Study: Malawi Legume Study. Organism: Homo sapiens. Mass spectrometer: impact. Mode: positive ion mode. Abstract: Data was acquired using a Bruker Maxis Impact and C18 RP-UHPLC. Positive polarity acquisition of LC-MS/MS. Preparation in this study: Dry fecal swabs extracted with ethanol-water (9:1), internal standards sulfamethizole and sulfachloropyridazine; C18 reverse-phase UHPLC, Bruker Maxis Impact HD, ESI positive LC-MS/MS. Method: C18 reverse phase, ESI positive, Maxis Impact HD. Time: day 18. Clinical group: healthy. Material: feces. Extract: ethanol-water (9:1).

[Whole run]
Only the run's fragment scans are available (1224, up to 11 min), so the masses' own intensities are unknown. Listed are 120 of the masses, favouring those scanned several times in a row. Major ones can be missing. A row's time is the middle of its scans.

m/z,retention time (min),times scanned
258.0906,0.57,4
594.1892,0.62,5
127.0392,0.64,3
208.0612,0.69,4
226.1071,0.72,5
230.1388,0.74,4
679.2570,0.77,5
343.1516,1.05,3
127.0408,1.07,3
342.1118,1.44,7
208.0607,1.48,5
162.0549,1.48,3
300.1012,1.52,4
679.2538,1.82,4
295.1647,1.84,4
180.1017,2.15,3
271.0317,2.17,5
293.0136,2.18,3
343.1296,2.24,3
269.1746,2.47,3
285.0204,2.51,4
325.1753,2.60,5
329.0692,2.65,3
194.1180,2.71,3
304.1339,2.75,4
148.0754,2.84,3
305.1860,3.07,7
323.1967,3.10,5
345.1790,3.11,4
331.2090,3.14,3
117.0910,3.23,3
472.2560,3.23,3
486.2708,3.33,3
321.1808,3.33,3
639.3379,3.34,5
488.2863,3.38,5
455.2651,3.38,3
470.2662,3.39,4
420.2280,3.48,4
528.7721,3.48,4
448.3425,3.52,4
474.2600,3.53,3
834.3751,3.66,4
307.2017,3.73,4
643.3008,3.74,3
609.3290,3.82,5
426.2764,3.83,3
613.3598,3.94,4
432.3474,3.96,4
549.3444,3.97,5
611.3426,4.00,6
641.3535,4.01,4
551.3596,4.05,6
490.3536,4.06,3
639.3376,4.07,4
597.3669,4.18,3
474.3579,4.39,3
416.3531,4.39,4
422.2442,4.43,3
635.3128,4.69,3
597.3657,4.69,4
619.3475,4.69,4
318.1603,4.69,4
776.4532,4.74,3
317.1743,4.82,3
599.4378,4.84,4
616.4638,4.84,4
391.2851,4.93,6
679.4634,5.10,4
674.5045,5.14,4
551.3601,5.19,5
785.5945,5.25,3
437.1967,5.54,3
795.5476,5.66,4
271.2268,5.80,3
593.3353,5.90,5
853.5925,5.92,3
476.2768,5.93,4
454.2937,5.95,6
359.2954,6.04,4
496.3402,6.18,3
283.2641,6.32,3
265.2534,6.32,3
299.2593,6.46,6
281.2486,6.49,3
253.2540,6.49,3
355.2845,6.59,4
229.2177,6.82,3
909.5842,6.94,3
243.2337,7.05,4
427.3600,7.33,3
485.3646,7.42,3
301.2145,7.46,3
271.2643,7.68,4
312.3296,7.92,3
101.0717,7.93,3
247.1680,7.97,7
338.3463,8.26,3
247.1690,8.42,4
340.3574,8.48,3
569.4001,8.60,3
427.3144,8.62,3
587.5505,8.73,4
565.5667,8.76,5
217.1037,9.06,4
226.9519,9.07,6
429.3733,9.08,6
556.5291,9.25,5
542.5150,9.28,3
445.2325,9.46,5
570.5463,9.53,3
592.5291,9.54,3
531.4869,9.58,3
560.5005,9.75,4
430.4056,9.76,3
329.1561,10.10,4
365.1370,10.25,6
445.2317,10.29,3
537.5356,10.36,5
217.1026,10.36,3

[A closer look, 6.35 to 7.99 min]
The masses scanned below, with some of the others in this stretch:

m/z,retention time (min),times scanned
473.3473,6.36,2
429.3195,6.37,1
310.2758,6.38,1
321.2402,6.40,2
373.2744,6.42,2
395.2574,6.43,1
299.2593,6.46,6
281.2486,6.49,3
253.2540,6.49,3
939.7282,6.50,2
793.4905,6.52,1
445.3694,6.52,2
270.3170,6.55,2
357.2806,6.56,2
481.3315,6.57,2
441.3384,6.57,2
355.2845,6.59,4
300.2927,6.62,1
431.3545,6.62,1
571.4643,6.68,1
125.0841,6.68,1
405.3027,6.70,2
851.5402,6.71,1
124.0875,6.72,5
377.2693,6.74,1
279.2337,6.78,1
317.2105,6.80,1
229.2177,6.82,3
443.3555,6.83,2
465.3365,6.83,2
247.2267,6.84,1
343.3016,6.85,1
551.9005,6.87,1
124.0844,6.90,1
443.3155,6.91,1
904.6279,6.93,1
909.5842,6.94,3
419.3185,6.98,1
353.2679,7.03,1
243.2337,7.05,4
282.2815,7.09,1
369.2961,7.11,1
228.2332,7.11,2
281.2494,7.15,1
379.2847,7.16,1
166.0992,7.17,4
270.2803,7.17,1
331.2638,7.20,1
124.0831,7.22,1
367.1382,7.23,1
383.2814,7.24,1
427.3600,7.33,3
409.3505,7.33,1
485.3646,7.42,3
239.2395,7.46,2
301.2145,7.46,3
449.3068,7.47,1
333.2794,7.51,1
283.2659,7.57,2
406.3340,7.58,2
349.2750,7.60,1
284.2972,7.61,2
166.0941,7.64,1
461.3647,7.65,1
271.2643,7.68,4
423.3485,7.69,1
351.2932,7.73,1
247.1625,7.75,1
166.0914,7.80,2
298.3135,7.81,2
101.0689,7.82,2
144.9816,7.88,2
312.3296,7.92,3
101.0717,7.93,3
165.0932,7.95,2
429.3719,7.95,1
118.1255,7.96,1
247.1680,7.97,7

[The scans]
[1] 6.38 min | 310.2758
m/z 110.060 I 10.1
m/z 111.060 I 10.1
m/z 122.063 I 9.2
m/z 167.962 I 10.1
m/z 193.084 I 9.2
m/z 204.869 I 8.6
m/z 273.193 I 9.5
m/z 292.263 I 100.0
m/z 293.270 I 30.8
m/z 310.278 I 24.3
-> The ion is C19H36NO2+.
Peak formulas, by exact mass: m/z 110.060 C6H8NO+; m/z 292.263 C19H34NO+ (H2O lost); m/z 310.278 C19H36NO2+ (precursor)

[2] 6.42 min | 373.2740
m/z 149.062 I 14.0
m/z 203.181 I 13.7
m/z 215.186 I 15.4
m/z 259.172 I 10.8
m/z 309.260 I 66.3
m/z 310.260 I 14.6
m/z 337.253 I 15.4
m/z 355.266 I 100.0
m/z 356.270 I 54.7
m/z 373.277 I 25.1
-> The ion is C24H37O3+.
Peak formulas, by exact mass: m/z 203.181 C15H23+; m/z 309.260 C23H33+ (CH2O2 + H2O lost); m/z 337.253 C24H33O+ (2 H2O lost); m/z 355.266 C24H35O2+ (H2O lost); m/z 373.277 C24H37O3+ (precursor)

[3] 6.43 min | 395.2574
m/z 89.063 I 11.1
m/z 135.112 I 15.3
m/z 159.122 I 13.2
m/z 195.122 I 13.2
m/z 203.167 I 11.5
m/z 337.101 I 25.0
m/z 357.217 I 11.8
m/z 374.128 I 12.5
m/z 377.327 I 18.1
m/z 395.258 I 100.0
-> The ion is C24H36NaO3+. This ion alone may not settle the call.

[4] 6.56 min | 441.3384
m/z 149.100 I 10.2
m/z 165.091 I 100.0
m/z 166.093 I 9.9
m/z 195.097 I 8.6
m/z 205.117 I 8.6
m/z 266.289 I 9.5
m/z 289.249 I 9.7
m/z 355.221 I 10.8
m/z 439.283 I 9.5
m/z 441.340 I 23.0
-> Ion formula probably C29H45O3+. Class: Prenol lipids.
Peak formulas, by exact mass: m/z 165.091 C10H13O2+; m/z 441.340 C29H45O3+ (precursor)

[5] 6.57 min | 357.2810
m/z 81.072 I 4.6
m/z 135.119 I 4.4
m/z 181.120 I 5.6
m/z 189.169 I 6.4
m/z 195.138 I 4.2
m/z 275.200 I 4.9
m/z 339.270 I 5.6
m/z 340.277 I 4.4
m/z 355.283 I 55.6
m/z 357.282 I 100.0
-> Ion formula probably C24H37O2+. This scan alone may not settle the call.

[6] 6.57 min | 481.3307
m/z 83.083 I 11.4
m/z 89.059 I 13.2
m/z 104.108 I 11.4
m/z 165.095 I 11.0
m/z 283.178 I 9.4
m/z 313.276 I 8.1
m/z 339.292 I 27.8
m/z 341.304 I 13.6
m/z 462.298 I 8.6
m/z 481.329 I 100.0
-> Low-mass fragments fit 104.108 C5H14NO+, 89.059 C4H9O2+. Often a marker: 104.108 (choline), 89.059 (polyethylene glycol unit); isomers are possible.

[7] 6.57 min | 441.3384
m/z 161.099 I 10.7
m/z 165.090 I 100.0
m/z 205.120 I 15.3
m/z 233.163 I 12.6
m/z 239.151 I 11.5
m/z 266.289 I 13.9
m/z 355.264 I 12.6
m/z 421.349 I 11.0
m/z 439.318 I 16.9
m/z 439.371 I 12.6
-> Ion formula probably C29H45O3+.
Peak formulas, by exact mass: m/z 165.090 C10H13O2+; m/z 355.264 C24H35O2+ (C5H10O lost)

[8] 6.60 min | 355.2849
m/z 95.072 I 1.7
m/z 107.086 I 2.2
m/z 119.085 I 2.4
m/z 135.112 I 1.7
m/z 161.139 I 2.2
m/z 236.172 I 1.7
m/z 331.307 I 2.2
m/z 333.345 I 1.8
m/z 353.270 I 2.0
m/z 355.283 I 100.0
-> Ion formula probably C21H39O4+.

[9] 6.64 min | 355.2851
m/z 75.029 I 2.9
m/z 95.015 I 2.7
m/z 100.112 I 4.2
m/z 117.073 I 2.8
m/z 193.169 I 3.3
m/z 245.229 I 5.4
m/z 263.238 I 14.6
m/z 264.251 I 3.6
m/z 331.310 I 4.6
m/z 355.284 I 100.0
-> Ion formula probably C21H39O4+.

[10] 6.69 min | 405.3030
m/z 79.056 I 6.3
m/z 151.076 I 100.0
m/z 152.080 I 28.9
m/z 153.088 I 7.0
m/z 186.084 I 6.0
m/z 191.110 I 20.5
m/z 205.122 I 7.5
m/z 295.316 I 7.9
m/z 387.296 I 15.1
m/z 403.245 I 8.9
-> Ion formula probably C25H41O4+. This scan alone may not settle the call.
Peak formulas, by exact mass: m/z 151.076 C9H11O2+; m/z 205.122 C13H17O2+

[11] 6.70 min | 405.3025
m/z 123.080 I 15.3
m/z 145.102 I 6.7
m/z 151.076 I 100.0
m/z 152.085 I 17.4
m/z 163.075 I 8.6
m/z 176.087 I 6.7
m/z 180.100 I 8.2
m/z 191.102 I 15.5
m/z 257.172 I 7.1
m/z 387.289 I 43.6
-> Ion formula probably C25H41O4+.
Peak formulas, by exact mass: m/z 123.080 C8H11O+; m/z 145.102 C11H13+; m/z 151.076 C9H11O2+; m/z 163.075 C10H11O2+; m/z 387.289 C25H39O3+ (H2O lost)

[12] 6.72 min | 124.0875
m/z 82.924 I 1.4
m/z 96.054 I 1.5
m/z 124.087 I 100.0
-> Likely formula C6H9N3 ([M+H]+, ion C6H10N3+). This scan alone may not settle the call.
Structure candidates for C6H9N3 [M+H]+, most likely first: 2-cyano-N'-cyclopropylethanimidamide, N#CCC(N)=NC1CC1 (14%); 2-amino-4,6-dimethylpyrimidine, Cc1cc(C)nc(N)n1 (10%); 2,4-dimethylidene-1H-pyrimidin-6-amine, C=C1C=C(N)NC(=C)N1 (6%); something else (70%)
Peak formulas, by exact mass: m/z 96.054 C4H6N3+ (C2H4 lost); m/z 124.087 C6H10N3+ (precursor)

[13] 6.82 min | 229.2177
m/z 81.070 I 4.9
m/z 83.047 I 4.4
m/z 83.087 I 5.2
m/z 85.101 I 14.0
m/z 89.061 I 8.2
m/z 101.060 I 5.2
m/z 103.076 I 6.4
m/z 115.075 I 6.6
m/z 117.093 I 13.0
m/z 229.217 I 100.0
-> Likely formula C14H28O2 ([M+H]+, ion C14H29O2+).

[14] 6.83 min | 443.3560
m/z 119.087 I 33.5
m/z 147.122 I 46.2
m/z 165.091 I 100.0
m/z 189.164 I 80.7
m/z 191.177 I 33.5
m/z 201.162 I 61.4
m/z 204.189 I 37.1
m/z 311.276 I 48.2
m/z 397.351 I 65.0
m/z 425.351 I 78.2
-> Mass differences fit CH2O2 to 397.351.

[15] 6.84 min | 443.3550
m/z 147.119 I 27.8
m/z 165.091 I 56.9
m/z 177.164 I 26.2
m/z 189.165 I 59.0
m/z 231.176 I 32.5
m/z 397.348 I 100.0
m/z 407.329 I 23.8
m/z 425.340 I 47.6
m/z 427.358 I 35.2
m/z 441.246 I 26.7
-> Mass differences fit CH2O2 to 397.348.

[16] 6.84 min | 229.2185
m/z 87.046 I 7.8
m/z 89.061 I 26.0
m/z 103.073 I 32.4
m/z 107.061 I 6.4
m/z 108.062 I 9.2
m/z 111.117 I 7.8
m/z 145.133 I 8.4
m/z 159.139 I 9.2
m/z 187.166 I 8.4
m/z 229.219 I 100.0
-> Low-mass fragments fit 159.139 C9H19O2+, 89.061 C4H9O2+. Often a marker: 89.061 (polyethylene glycol unit); isomers are possible.

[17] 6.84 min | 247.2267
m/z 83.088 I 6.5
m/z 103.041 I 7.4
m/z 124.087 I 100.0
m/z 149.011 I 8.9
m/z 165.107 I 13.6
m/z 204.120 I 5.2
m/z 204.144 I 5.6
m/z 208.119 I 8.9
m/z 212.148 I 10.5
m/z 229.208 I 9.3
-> Ion formula probably C14H31O3+. This ion alone may not settle the call.

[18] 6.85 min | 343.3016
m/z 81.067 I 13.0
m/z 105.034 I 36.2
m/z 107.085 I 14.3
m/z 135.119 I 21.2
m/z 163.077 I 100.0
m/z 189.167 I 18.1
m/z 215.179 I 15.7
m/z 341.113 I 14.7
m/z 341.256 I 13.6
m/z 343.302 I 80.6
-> Low-mass fragments fit 107.085 C8H11+.

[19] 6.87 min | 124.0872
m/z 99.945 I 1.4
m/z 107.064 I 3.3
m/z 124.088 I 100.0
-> Ion formula probably C6H10N3+. This scan alone may not settle the call.

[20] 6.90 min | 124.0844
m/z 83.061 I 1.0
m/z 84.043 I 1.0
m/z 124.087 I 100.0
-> Ion formula probably C6H10N3+.

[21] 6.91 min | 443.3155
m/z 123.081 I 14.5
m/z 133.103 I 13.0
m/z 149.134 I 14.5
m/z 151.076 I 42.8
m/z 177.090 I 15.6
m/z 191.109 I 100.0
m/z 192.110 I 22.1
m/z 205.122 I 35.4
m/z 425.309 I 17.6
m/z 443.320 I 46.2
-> Ion formula probably C28H43O4+.

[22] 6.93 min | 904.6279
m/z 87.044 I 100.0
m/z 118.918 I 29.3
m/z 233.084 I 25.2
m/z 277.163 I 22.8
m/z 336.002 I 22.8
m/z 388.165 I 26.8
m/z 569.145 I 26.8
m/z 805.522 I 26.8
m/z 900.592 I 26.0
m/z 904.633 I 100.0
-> Low-mass fragments fit 87.044 C4H7O2+.

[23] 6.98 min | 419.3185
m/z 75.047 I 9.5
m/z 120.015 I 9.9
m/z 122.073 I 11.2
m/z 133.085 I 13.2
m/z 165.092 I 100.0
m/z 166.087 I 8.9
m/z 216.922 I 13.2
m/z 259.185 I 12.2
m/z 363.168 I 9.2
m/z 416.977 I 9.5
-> [M+H]+ of C26H42O4; a weak lead is 11'-Carboxy-alpha-chromanol, Cc1c(C)c2c(c(C)c1O)CCC(C)(CCCC(C)CCCC(C)CCC(=O)O)O2 or something close to it. This scan alone may not settle the call.
Peak formulas, by exact mass: m/z 165.092 C10H13O2+

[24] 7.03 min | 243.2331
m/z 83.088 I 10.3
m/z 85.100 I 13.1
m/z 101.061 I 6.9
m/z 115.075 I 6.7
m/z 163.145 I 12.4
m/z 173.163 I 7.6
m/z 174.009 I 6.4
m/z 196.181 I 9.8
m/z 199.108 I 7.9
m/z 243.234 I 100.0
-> Likely formula C15H30O2 ([M+H]+, ion C15H31O2+).

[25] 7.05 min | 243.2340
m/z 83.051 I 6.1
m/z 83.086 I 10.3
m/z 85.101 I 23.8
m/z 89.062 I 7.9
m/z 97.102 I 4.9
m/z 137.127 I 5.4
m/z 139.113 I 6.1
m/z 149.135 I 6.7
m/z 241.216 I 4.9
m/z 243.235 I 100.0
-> Low-mass fragments fit 97.102 C7H13+.

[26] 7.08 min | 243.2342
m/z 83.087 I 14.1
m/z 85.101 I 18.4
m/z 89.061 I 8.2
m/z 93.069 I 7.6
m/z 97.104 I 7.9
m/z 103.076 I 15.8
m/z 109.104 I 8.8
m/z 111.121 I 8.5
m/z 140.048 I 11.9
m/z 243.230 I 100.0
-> The ion is C15H31O2+. This scan alone may not settle the call.

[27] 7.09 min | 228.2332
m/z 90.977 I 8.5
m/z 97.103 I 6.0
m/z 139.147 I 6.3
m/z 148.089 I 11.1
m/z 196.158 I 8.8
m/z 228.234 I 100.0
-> Ion formula probably C14H30NO+.

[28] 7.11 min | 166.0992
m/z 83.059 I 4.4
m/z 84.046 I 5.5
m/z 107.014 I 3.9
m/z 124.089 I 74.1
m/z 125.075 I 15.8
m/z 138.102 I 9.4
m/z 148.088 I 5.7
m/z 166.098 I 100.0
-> Likely formula C8H11N3O ([M+H]+, ion C8H12N3O+).

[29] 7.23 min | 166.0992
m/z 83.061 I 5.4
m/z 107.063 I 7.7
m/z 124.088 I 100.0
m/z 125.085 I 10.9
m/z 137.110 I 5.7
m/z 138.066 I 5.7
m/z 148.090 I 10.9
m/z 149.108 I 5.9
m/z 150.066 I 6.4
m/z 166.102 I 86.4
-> Mass differences fit C2H2O to 124.088. Low-mass fragments fit 83.061 C4H7N2+. Ranked ion formulas (unconfirmed): C6H17NO2P+, score 0.12.

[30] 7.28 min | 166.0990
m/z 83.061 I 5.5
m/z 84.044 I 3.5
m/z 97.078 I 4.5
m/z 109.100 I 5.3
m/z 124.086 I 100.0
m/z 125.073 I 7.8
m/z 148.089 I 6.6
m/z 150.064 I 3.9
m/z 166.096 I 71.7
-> Likely formula C8H11N3O ([M+H]+, ion C8H12N3O+).
Structure candidates for C8H11N3O [M+H]+, most likely first: N-(2,4-diaminophenyl)acetamide, CC(=O)Nc1ccc(N)cc1N (6%); CC(=O)Nc1ccc(C)c(N)n1 (in silico) (5%); CC(=O)Nc1nc(N)ccc1C (in silico) (4%); CC(=O)Nc1cc(C)cc(N)n1 (in silico) (4%); something else (81%)
Peak formulas, by exact mass: m/z 83.061 C4H7N2+ (C4H5NO lost); m/z 124.086 C6H10N3+ (C2H2O lost); m/z 166.096 C8H12N3O+ (precursor)

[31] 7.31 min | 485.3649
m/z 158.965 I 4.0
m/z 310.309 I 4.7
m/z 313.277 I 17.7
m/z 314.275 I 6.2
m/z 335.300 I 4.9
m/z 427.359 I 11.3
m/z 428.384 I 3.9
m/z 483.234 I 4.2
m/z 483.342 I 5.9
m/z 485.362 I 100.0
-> Ion formula probably C31H49O4+. This scan alone may not settle the call.

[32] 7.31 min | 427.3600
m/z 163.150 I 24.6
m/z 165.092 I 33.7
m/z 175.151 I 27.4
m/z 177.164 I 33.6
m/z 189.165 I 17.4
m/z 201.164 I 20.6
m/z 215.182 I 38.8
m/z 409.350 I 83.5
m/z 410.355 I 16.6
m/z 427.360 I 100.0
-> Likely formula C29H46O2 ([M+H]+, ion C29H47O2+).
Peak formulas, by exact mass: m/z 177.164 C13H21+; m/z 189.165 C14H21+; m/z 201.164 C15H21+; m/z 409.350 C29H45O+ (H2O lost); m/z 427.360 C29H47O2+ (precursor)

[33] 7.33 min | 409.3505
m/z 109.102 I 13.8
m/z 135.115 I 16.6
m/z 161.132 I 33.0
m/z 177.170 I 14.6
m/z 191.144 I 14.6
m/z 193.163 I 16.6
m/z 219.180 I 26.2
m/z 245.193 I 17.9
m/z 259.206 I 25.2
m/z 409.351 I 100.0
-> Low-mass fragments fit 109.102 C8H13+.

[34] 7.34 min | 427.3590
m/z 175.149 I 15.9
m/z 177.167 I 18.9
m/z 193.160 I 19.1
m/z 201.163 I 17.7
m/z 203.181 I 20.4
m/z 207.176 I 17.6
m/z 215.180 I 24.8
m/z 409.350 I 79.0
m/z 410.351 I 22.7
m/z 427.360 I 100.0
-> Ion formula probably C29H47O2+.
Peak formulas, by exact mass: m/z 175.149 C13H19+; m/z 193.160 C13H21O+; m/z 201.163 C15H21+; m/z 203.181 C15H23+; m/z 215.180 C16H23+; m/z 409.350 C29H45O+ (H2O lost); m/z 427.360 C29H47O2+ (precursor)

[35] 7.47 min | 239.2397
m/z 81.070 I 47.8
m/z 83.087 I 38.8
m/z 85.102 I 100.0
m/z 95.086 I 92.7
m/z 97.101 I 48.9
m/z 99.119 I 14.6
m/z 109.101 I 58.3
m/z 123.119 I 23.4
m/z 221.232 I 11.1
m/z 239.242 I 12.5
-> The ion is C16H31O+.
Peak formulas, by exact mass: m/z 81.070 C6H9+; m/z 85.102 C6H13+; m/z 95.086 C7H11+; m/z 97.101 C7H13+; m/z 109.101 C8H13+

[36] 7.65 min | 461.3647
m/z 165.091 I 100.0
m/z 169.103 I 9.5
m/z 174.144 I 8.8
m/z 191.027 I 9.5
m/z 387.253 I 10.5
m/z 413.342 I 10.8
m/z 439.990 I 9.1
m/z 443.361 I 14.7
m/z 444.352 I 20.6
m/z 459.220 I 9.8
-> Ion formula probably C29H49O4+. This scan alone may not settle the call.
Structure candidates for C29H48O4 [M+H]+, most likely first: 13'-carboxy-alpha-tocopherol, Cc1c(C)c2c(c(C)c1O)CCC(C)(CCCC(C)CCCC(C)CCCC(C)C(=O)O)O2 (15%); something else (85%)
Peak formulas, by exact mass: m/z 165.091 C10H13O2+; m/z 413.342 C28H45O2+ (CH4O2 lost)

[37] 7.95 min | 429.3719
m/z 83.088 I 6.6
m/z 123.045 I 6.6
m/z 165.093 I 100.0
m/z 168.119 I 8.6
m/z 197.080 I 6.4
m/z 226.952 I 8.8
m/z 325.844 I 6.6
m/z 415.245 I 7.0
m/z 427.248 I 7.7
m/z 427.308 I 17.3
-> Ion formula probably C29H49O2+. Some main peaks are unassigned, so the spectrum may be mixed.

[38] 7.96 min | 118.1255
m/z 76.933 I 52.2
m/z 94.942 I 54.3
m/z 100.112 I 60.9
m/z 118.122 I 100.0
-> Ion formula probably C6H16NO+.

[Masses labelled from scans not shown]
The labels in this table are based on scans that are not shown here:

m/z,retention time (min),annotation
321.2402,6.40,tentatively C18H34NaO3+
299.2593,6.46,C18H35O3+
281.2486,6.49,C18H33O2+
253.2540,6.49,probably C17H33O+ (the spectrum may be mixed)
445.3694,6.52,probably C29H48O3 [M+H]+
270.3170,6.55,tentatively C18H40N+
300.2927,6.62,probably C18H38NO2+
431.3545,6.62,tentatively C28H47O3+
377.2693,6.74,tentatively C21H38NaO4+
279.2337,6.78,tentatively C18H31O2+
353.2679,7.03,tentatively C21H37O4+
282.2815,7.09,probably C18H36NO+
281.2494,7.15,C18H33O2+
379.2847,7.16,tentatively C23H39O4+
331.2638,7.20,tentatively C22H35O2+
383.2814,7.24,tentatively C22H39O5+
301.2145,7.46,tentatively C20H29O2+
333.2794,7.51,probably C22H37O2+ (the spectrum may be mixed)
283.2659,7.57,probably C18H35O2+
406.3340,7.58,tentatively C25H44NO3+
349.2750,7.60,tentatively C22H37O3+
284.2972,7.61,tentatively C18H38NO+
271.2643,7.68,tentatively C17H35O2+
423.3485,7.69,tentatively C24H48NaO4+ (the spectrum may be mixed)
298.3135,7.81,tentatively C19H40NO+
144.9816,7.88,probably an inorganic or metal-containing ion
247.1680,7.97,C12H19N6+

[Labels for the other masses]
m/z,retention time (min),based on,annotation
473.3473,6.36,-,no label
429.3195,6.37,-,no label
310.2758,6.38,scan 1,C19H36NO2+
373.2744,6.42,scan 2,C24H37O3+
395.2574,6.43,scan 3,probably C24H36NaO3+
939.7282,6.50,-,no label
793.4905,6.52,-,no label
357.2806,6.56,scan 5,tentatively C24H37O2+
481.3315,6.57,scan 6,no label
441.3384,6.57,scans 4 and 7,tentatively C29H45O3+
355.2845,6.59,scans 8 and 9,tentatively C21H39O4+
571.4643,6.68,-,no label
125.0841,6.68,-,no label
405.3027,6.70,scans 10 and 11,tentatively C25H41O4+
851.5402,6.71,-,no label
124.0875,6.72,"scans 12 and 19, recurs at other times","probably C6H9N3 [M+H]+ (perhaps background, or a peak's tail)"
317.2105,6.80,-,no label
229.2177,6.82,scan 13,probably C14H28O2 [M+H]+
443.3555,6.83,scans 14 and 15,no label
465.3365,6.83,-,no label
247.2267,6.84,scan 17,tentatively C14H31O3+
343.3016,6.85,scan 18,no label
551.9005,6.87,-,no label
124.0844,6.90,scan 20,tentatively C6H10N3+
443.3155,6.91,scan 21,tentatively C28H43O4+
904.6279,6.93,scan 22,no label
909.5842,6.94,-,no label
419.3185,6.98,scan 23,"tentatively 11'-Carboxy-alpha-chromanol or an isomer, C26H42O4 [M+H]+"
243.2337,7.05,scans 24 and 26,probably C15H30O2 [M+H]+
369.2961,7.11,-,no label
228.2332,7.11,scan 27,tentatively C14H30NO+
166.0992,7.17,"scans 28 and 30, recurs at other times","probably C8H11N3O [M+H]+ (perhaps background, or a peak's tail)"
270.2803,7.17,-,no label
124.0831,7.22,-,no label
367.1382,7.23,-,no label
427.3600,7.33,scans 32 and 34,probably C29H46O2 [M+H]+
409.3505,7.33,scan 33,no label
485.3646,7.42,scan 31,tentatively C31H49O4+
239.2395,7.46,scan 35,C16H31O+
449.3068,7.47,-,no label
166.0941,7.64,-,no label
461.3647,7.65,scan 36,tentatively C29H49O4+
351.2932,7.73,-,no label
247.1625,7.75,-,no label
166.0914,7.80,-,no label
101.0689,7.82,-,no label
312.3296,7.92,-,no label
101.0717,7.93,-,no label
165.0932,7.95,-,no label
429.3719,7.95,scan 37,tentatively C29H49O2+ (the spectrum may be mixed)
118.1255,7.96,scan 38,tentatively C6H16NO+